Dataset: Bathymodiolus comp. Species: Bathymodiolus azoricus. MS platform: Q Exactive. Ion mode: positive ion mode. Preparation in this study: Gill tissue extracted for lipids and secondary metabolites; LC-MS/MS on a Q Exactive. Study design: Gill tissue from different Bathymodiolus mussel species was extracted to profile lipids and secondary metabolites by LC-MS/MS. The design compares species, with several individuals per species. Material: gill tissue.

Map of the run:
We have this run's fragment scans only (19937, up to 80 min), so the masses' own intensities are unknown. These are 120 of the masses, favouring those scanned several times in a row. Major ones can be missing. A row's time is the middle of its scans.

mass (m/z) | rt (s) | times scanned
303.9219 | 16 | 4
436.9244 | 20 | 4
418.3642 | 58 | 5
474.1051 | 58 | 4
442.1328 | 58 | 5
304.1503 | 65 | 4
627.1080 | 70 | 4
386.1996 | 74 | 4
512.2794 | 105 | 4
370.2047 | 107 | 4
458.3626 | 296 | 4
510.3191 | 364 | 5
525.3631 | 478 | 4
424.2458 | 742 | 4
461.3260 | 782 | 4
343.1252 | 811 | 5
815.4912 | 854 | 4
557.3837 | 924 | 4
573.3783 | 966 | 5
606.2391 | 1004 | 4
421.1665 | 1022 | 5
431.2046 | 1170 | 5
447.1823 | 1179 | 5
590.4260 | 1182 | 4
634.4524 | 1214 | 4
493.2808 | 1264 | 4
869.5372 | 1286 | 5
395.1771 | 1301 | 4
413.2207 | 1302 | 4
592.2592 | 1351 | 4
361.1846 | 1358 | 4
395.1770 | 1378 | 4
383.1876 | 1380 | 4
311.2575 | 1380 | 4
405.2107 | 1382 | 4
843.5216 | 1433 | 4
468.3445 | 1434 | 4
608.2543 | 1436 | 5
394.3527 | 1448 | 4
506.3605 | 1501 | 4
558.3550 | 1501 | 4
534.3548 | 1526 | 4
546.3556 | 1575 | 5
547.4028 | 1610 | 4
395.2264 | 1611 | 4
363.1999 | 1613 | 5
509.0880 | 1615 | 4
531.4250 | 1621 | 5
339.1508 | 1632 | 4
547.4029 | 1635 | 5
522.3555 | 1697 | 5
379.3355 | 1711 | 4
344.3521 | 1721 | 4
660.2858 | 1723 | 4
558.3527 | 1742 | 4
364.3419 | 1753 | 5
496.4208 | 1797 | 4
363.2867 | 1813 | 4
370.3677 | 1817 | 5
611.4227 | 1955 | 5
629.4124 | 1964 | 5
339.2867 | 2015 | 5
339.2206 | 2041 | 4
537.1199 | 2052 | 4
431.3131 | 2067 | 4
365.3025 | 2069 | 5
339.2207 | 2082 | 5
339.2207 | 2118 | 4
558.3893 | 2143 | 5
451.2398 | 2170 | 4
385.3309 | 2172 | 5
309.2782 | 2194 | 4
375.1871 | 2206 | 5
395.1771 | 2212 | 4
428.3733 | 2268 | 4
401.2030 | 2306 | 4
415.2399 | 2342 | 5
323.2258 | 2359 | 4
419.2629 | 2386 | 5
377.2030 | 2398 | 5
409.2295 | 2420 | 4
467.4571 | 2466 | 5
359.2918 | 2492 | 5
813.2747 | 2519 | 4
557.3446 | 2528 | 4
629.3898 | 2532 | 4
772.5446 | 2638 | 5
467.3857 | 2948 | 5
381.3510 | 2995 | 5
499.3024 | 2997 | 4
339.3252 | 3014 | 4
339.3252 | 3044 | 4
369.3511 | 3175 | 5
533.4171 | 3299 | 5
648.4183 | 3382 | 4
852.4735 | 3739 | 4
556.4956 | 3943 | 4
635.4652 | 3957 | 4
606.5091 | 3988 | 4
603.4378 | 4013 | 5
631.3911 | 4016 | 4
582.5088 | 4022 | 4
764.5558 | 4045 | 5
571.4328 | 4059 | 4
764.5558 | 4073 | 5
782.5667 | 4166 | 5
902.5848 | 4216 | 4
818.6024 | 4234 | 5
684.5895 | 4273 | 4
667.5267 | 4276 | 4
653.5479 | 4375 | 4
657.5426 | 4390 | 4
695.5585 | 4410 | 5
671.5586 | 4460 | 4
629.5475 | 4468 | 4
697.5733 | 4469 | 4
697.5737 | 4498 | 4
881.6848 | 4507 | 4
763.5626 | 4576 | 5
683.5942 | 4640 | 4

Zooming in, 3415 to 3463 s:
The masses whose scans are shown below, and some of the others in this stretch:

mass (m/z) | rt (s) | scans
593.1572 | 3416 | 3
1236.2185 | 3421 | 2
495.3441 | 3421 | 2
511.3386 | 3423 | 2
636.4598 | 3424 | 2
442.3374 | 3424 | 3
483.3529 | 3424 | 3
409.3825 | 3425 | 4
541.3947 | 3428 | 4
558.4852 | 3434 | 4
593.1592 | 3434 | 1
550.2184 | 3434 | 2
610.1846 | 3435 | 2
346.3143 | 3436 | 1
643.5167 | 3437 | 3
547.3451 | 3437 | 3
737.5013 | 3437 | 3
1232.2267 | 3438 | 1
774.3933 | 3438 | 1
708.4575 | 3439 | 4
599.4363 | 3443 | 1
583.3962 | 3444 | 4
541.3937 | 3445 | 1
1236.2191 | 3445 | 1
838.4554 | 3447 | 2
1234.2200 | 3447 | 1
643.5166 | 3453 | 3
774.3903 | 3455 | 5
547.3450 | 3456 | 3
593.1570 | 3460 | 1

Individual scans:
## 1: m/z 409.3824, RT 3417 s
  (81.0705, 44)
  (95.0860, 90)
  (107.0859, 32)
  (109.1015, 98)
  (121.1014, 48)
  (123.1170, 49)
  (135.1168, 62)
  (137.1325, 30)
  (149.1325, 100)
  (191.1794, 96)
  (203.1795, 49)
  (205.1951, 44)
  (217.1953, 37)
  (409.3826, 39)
Level 4: C30H49+.
Peak formulas, by exact mass: 409.3826: C30H49+ precursor | 217.1953: C16H25+ | 205.1951: C15H25+ | 203.1795: C15H23+ | 191.1794: C14H23+ | 149.1325: C11H17+ | 137.1325: C10H17+ | 135.1168: C10H15+ | 123.1170: C9H15+ | 121.1014: C9H13+ | 109.1015: C8H13+ | 107.0859: C8H11+ | 95.0860: C7H11+ | 81.0705: C6H9+

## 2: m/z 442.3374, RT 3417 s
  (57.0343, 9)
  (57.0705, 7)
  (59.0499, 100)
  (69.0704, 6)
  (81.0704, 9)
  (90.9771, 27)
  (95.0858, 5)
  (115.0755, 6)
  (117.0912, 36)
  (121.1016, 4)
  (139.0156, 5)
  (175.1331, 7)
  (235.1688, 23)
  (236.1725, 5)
Likely PPG (7), CC(O)COC(C)COC(C)COC(C)COC(C)COC(C)COC(C)CO or a close isomer (C21H44O8, [M+NH4]+). Likely class: Organooxygen compounds.
Peak formulas, by exact mass: 175.1331: C9H19O3+ | 121.1016: C9H13+ | 117.0912: C6H13O2+ | 115.0755: C6H11O2+ | 95.0858: C7H11+ | 81.0704: C6H9+ | 69.0704: C5H9+ | 59.0499: C3H7O+ | 57.0705: C4H9+ | 57.0343: C3H5O+
Possible structures for C21H44O8 [M+NH4]+ (probability): PPG (7), CC(O)COC(C)COC(C)COC(C)COC(C)COC(C)COC(C)CO: 33% | CC(O)COCC(C)OCC(C)OCC(C)OCC(C)OCC(C)OCC(C)O: 6% | other: 61%

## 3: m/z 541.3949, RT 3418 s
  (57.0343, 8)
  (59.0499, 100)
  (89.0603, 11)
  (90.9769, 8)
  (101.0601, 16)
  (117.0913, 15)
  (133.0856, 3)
Likely PPG (9), CC(O)COC(C)COC(C)COC(C)COC(C)COC(C)COC(C)COC(C)COC(C)CO or a close isomer (C27H56O10, [M+H]+). Likely class: Organooxygen compounds.
Peak formulas, by exact mass: 117.0913: C6H13O2+ | 101.0601: C5H9O2+ | 89.0603: C4H9O2+ | 59.0499: C3H7O+ | 57.0343: C3H5O+
Possible structures for C27H56O10 [M+H]+ (probability): PPG (9), CC(O)COC(C)COC(C)COC(C)COC(C)COC(C)COC(C)COC(C)COC(C)CO: 36% | other: 64%

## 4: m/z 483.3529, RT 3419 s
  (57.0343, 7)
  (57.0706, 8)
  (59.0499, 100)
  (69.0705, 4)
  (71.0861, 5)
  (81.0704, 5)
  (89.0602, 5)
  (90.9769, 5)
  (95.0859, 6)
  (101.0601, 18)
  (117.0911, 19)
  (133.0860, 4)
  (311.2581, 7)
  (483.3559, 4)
Likely PPG (8), CC(O)COC(C)COC(C)COC(C)COC(C)COC(C)COC(C)COC(C)CO or a close isomer (C24H50O9, [M+H]+). Likely class: Organooxygen compounds.
Peak formulas, by exact mass: 483.3559: C24H51O9+ precursor | 117.0911: C6H13O2+ | 101.0601: C5H9O2+ | 95.0859: C7H11+ | 89.0602: C4H9O2+ | 81.0704: C6H9+ | 71.0861: C5H11+ | 59.0499: C3H7O+ | 57.0706: C4H9+ | 57.0343: C3H5O+
Possible structures for C24H50O9 [M+H]+ (probability): PPG (8), CC(O)COC(C)COC(C)COC(C)COC(C)COC(C)COC(C)COC(C)CO: 21% | CC(O)COC(C)COC(C)COC(C)COCC(C)OCC(C)OCC(C)OCC(C)O: 13% | other: 66%

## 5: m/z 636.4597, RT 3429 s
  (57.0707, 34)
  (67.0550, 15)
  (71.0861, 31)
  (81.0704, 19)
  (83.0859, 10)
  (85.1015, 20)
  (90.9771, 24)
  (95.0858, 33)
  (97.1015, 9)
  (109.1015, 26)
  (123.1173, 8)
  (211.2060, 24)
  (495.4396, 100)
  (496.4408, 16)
Fragments are those of a phosphatidylethanolamine. Mass fits PE 28:0, C33H66NO8P, as [M+H]+.
Peak formulas, by exact mass: 211.2060: C14H27O+ | 123.1173: C9H15+ | 109.1015: C8H13+ | 97.1015: C7H13+ | 95.0858: C7H11+ | 85.1015: C6H13+ | 83.0859: C6H11+ | 81.0704: C6H9+ | 71.0861: C5H11+ | 67.0550: C5H7+ | 57.0707: C4H9+

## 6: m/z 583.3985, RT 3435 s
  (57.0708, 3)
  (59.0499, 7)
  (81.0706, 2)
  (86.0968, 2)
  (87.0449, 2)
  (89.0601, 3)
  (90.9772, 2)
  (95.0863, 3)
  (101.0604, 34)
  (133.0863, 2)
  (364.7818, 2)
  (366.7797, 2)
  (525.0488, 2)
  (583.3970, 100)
Tentative formulas, best first: C36H55O6+ 0.51. Top candidate: [M+H]+ of C36H54O6. If C36H55O6+: assigned product ions: 101.0604 C5H9O2+, 95.0863 C7H11+, 87.0449 C4H7O2+, 81.0706 C6H9+, 59.0499 C3H7O+, 57.0708 C4H9+.

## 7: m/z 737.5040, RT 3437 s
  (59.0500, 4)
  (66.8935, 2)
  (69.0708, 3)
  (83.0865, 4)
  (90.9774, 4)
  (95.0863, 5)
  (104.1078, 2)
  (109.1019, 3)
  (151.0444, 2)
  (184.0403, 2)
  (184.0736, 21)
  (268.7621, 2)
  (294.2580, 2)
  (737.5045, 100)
Fragments with one fitting formula: 109.1019 C8H13+, 104.1078 C5H14NO+, 95.0863 C7H11+.

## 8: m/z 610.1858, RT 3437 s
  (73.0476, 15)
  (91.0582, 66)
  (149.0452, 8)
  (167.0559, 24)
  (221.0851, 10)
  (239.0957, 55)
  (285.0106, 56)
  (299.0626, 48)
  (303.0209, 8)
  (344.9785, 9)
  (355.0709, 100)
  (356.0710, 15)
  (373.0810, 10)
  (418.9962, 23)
Likely siloxane background ion.

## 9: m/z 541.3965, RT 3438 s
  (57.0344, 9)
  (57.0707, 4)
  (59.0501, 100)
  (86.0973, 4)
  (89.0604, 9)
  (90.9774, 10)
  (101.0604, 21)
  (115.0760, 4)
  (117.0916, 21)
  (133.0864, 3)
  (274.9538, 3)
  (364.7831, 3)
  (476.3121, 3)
[M+H]+ of C27H56O10, probably PPG (9), CC(O)COC(C)COC(C)COC(C)COC(C)COC(C)COC(C)COC(C)COC(C)CO. Likely class: Organooxygen compounds.
Peak formulas, by exact mass: 117.0916: C6H13O2+ | 101.0604: C5H9O2+ | 89.0604: C4H9O2+ from *COC(C)CO | 59.0501: C3H7O+ | 57.0344: C3H5O+
Possible structures for C27H56O10 [M+H]+ (probability): PPG (9), CC(O)COC(C)COC(C)COC(C)COC(C)COC(C)COC(C)COC(C)COC(C)CO: 71% | other: 29%

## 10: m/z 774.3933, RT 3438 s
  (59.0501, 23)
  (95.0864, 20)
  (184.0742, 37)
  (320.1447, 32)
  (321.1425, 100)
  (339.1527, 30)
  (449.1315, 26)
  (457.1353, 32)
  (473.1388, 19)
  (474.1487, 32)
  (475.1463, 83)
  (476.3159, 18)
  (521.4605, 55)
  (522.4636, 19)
Fragments with one fitting formula: 95.0864 C7H11+.

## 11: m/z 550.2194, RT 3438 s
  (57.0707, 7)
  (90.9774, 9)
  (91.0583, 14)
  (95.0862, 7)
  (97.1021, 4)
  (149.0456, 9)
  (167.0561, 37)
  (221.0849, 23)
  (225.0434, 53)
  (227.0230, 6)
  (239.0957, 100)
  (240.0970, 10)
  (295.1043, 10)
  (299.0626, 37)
Likely siloxane background ion.

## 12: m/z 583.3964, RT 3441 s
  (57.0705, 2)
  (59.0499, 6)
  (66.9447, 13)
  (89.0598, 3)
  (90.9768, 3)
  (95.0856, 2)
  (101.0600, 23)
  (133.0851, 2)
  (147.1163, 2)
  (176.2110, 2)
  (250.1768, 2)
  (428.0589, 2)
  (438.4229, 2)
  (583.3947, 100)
Fragments with one fitting formula: 101.0600 C5H9O2+, 95.0856 C7H11+, 89.0598 C4H9O2+, 59.0499 C3H7O+, 57.0705 C4H9+.

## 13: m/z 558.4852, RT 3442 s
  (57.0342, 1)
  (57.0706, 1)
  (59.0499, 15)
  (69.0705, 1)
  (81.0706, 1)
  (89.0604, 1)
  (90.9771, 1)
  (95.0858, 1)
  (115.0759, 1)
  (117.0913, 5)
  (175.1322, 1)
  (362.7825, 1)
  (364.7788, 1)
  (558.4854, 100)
Likely the lipid Cer 34:2;O2 (C34H65NO3, [M+Na]+). This ion alone may not settle the call.
Peak formulas, by exact mass: 558.4854: C34H65NNaO3+ precursor | 117.0913: C6H13O2+ | 115.0759: C6H11O2+ | 69.0705: C5H9+ | 59.0499: C3H7O+ | 57.0706: C4H9+ | 57.0342: C3H5O+

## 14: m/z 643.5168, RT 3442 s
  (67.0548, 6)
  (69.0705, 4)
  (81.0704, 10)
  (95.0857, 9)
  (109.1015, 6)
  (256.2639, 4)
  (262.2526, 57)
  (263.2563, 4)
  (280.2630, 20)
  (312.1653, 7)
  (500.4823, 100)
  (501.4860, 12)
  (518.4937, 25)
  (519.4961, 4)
[M+H]+ of C36H71N2O5P; a weak lead is CCCCCCCCCC=CCCC=CC(O)C(COP(=O)(O)CCN)NC(=O)CCCCCCCCCCCCCCC or something close to it. Likely class: Sphingolipids.
Peak formulas, by exact mass: 518.4937: C34H64NO2+ | 500.4823: C34H62NO+ | 109.1015: C8H13+ | 95.0857: C7H11+ | 81.0704: C6H9+ | 69.0705: C5H9+ | 67.0548: C5H7+
Possible structures for C36H71N2O5P [M+H]+ (probability): CCCCCCCCCC=CCCC=CC(O)C(COP(=O)(O)CCN)NC(=O)CCCCCCCCCCCCCCC: 28% | other: 72%

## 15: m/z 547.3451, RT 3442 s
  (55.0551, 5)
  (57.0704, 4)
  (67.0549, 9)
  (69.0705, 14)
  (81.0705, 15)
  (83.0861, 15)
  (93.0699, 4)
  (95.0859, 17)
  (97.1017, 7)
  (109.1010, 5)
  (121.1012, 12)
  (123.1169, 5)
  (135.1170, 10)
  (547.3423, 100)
Fragments with one fitting formula: 135.1170 C10H15+, 123.1169 C9H15+, 121.1012 C9H13+, 109.1010 C8H13+, 97.1017 C7H13+, 95.0859 C7H11+, 93.0699 C7H9+, 83.0861 C6H11+, 81.0705 C6H9+, 69.0705 C5H9+, 67.0549 C5H7+, 57.0704 C4H9+. Tentative formulas, best first: C32H51O5S+ 0.41; C26H52NaO10+ 0.14.

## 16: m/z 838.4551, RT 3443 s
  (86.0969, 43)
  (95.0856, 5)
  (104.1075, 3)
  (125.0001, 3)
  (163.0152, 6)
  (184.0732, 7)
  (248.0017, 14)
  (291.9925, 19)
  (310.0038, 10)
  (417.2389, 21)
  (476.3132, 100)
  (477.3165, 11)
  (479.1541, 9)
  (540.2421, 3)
Fragments with one fitting formula: 95.0856 C7H11+, 86.0969 C5H12N+.

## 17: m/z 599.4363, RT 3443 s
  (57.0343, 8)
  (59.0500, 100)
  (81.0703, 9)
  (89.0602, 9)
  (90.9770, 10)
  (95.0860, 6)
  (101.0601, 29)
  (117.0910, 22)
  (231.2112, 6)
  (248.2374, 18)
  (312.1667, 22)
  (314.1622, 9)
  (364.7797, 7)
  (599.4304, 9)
[M+H]+ of C30H62O11; a weak lead is CC(O)COC(C)COC(C)COC(C)COC(C)COCC(C)OCC(C)OCC(C)OCC(C)OCC(C)O or something close to it. Likely class: Organooxygen compounds.
Peak formulas, by exact mass: 231.2112: C17H27+ | 117.0910: C6H13O2+ | 101.0601: C5H9O2+ | 95.0860: C7H11+ | 89.0602: C4H9O2+ | 81.0703: C6H9+ | 59.0500: C3H7O+ | 57.0343: C3H5O+

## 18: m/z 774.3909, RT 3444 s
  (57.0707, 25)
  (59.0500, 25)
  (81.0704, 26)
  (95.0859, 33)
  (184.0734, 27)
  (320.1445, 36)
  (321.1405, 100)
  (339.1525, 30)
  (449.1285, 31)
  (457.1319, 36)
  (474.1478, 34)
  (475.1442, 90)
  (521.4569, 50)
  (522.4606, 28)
Fragments with one fitting formula: 95.0859 C7H11+, 81.0704 C6H9+.

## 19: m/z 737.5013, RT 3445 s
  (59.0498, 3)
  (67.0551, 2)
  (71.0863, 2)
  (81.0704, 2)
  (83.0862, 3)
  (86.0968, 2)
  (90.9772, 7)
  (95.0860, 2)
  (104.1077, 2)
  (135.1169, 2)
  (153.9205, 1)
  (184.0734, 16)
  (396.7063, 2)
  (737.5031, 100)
Fragments with one fitting formula: 135.1169 C10H15+, 104.1077 C5H14NO+, 95.0860 C7H11+, 86.0968 C5H12N+, 83.0862 C6H11+, 81.0704 C6H9+, 71.0863 C5H11+, 59.0498 C3H7O+.

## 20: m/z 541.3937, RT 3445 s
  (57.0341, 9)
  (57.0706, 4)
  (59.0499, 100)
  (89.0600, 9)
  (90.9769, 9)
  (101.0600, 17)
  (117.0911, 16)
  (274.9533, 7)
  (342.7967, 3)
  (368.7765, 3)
Likely PPG (9), CC(O)COC(C)COC(C)COC(C)COC(C)COC(C)COC(C)COC(C)COC(C)CO or a close isomer (C27H56O10, [M+H]+). Likely class: Organooxygen compounds.
Peak formulas, by exact mass: 117.0911: C6H13O2+ | 101.0600: C5H9O2+ | 89.0600: C4H9O2+ | 59.0499: C3H7O+ | 57.0341: C3H5O+
Possible structures for C27H56O10 [M+H]+ (probability): PPG (9), CC(O)COC(C)COC(C)COC(C)COC(C)COC(C)COC(C)COC(C)COC(C)CO: 36% | other: 64%

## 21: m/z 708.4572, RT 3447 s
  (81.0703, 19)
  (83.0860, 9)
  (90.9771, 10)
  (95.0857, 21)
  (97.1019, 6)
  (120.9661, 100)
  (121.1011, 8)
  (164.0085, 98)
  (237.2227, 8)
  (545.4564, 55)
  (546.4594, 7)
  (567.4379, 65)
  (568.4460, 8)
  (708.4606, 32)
Ion formula C37H68NNaO8P+; adduct and structure open. Likely class: Glycerophospholipids.
Peak formulas, by exact mass: 708.4606: C37H68NNaO8P+ precursor | 568.4460: C31H64NNaO4P+ | 567.4379: C35H60NaO4+ | 237.2227: C16H29O+ | 164.0085: C2H8NNaO4P+ | 121.1011: C9H13+ | 97.1019: C7H13+ | 95.0857: C7H11+ | 83.0860: C6H11+ | 81.0703: C6H9+

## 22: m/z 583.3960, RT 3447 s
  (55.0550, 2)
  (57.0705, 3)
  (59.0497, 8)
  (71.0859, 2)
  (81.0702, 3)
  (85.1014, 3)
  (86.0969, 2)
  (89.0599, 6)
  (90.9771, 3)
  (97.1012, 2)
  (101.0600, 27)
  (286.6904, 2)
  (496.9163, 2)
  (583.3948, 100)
Fragments with one fitting formula: 101.0600 C5H9O2+, 97.1012 C7H13+, 89.0599 C4H9O2+, 86.0969 C5H12N+, 85.1014 C6H13+, 81.0702 C6H9+, 71.0859 C5H11+, 59.0497 C3H7O+, 57.0705 C4H9+, 55.0550 C4H7+. Commonly read as 89.0599 (polyethylene glycol unit), though other structures fit. Tentative formulas, best first: C31H55N2O8+ 0.24.

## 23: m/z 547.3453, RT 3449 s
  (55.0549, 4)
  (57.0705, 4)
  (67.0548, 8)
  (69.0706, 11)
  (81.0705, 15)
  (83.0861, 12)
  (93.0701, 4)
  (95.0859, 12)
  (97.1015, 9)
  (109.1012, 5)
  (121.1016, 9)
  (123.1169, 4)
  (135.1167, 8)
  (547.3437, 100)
Fragments with one fitting formula: 135.1167 C10H15+, 123.1169 C9H15+, 121.1016 C9H13+, 109.1012 C8H13+, 97.1015 C7H13+, 95.0859 C7H11+, 93.0701 C7H9+, 83.0861 C6H11+, 81.0705 C6H9+, 69.0706 C5H9+, 67.0548 C5H7+, 57.0705 C4H9+, 55.0549 C4H7+. Tentative formulas, best first: C26H52NaO10+ 0.21; C28H51O10+ 0.08.

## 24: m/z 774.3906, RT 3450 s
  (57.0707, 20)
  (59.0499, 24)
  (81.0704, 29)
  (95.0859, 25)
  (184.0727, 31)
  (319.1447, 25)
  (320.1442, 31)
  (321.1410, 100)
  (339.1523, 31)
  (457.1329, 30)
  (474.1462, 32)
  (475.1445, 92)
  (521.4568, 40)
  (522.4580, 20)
Fragments with one fitting formula: 95.0859 C7H11+, 81.0704 C6H9+, 59.0499 C3H7O+.

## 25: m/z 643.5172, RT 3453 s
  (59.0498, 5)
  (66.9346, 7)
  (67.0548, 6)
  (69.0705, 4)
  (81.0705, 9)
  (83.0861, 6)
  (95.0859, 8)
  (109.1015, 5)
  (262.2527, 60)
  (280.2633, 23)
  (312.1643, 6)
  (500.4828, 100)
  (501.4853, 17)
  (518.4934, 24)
[M+H]+ of C36H71N2O5P; a weak lead is CCCCCCCCCC=CCCC=CC(O)C(COP(=O)(O)CCN)NC(=O)CCCCCCCCCCCCCCC or something close to it. Likely class: Sphingolipids.
Peak formulas, by exact mass: 518.4934: C34H64NO2+ | 500.4828: C34H62NO+ | 280.2633: C18H34NO+ | 262.2527: C18H32N+ | 109.1015: C8H13+ | 95.0859: C7H11+ | 83.0861: C6H11+ | 81.0705: C6H9+ | 69.0705: C5H9+ | 67.0548: C5H7+ | 59.0498: C3H7O+
Possible structures for C36H71N2O5P [M+H]+ (probability): CCCCCCCCCC=CCCC=CC(O)C(COP(=O)(O)CCN)NC(=O)CCCCCCCCCCCCCCC: 28% | other: 72%

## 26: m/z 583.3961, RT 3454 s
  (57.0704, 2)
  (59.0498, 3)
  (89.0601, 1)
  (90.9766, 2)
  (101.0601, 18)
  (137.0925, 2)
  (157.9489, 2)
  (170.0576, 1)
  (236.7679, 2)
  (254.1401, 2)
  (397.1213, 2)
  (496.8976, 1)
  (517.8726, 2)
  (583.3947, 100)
Fragments with one fitting formula: 101.0601 C5H9O2+, 89.0601 C4H9O2+, 59.0498 C3H7O+, 57.0704 C4H9+.

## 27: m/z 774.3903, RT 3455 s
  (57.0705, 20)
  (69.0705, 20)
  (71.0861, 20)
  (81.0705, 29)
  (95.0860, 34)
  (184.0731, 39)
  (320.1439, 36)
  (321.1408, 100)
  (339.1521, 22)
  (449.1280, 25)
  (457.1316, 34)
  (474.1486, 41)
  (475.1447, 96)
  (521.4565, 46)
Fragments with one fitting formula: 95.0860 C7H11+, 81.0705 C6H9+, 71.0861 C5H11+, 69.0705 C5H9+, 57.0705 C4H9+.

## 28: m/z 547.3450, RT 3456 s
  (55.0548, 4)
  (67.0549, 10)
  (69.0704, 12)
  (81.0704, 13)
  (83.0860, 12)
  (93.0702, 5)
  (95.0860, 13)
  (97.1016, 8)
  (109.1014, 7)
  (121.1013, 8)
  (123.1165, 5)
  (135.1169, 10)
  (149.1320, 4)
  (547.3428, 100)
Fragments with one fitting formula: 135.1169 C10H15+, 121.1013 C9H13+, 109.1014 C8H13+, 97.1016 C7H13+, 95.0860 C7H11+, 93.0702 C7H9+, 83.0860 C6H11+, 81.0704 C6H9+, 69.0704 C5H9+, 67.0549 C5H7+, 55.0548 C4H7+. Tentative formulas, best first: C32H51O5S+ 0.29; C26H52NaO10+ 0.12.

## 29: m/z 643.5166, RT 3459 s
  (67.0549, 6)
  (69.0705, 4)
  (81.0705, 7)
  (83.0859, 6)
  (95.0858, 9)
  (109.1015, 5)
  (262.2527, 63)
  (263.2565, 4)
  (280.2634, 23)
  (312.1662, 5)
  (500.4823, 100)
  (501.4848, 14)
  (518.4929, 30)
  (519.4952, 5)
[M+H]+ of C36H71N2O5P; a weak lead is CCCCCCCCCC=CCCC=CC(O)C(COP(=O)(O)CCN)NC(=O)CCCCCCCCCCCCCCC or something close to it. Likely class: Sphingolipids.
Peak formulas, by exact mass: 518.4929: C34H64NO2+ | 500.4823: C34H62NO+ | 280.2634: C18H34NO+ | 262.2527: C18H32N+ | 109.1015: C8H13+ | 95.0858: C7H11+ | 83.0859: C6H11+ | 81.0705: C6H9+ | 69.0705: C5H9+ | 67.0549: C5H7+
Possible structures for C36H71N2O5P [M+H]+ (probability): CCCCCCCCCC=CCCC=CC(O)C(COP(=O)(O)CCN)NC(=O)CCCCCCCCCCCCCCC: 28% | other: 72%

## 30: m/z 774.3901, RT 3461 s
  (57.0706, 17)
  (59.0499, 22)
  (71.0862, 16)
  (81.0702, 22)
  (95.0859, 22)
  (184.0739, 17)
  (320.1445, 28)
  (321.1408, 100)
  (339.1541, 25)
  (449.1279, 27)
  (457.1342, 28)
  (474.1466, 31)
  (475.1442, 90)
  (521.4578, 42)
Fragments with one fitting formula: 95.0859 C7H11+, 81.0702 C6H9+, 71.0862 C5H11+, 57.0706 C4H9+.

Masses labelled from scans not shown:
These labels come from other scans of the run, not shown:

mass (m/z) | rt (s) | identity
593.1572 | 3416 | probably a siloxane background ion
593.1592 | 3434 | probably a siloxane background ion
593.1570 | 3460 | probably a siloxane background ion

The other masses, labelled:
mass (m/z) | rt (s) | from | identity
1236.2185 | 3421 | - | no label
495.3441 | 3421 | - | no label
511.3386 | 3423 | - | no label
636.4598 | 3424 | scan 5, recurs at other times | PE 28:0, C33H66NO8P [M+H]+ (perhaps background, or a peak's tail)
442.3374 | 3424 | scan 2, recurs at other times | likely PPG (7) or an isomer, C21H44O8 [M+NH4]+, usually a lab contaminant (perhaps background, or a peak's tail)
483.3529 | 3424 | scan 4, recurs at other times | likely PPG (8) or an isomer, C24H50O9 [M+H]+, usually a lab contaminant (perhaps background, or a peak's tail)
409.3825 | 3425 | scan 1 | C30H49+
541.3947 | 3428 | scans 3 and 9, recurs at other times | likely PPG (9) or an isomer, C27H56O10 [M+H]+, usually a lab contaminant (perhaps background, or a peak's tail)
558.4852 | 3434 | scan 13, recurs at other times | likely Cer 34:2;O2, C34H65NO3 [M+Na]+ (perhaps background, or a peak's tail)
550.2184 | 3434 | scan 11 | probably a siloxane background ion
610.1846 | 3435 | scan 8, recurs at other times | probably a siloxane background ion (perhaps background, or a peak's tail)
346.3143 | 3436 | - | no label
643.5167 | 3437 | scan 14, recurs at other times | tentatively CCCCCCCCCC=CCCC=CC(O)C(COP(=O)(O)CCN)NC(=O)CCCCCCCCCCCCCCC or an isomer, C36H71N2O5P [M+H]+ (perhaps background, or a peak's tail)
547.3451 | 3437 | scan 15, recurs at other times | no label (perhaps background, or a peak's tail)
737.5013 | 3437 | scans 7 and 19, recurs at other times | no label (perhaps background, or a peak's tail)
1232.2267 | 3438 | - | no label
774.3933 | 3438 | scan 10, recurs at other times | no label (perhaps background, or a peak's tail)
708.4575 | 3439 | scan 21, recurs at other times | C37H68NNaO8P+ (perhaps background, or a peak's tail)
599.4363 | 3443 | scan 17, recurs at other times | tentatively CC(O)COC(C)COC(C)COC(C)COC(C)COCC(C)OCC(C)OCC(C)OCC(C)OCC(C)O or an isomer, C30H62O11 [M+H]+, usually a lab contaminant (perhaps background, or a peak's tail)
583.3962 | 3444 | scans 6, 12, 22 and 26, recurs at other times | no label (perhaps background, or a peak's tail)
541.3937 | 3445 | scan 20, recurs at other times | likely PPG (9) or an isomer, C27H56O10 [M+H]+, usually a lab contaminant (perhaps background, or a peak's tail)
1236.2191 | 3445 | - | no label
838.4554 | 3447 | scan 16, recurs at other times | no label (perhaps background, or a peak's tail)
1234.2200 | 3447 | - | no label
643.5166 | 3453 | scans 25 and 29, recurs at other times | tentatively CCCCCCCCCC=CCCC=CC(O)C(COP(=O)(O)CCN)NC(=O)CCCCCCCCCCCCCCC or an isomer, C36H71N2O5P [M+H]+ (perhaps background, or a peak's tail)
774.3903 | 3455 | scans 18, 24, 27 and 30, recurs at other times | no label (perhaps background, or a peak's tail)
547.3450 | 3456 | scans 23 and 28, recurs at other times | no label (perhaps background, or a peak's tail)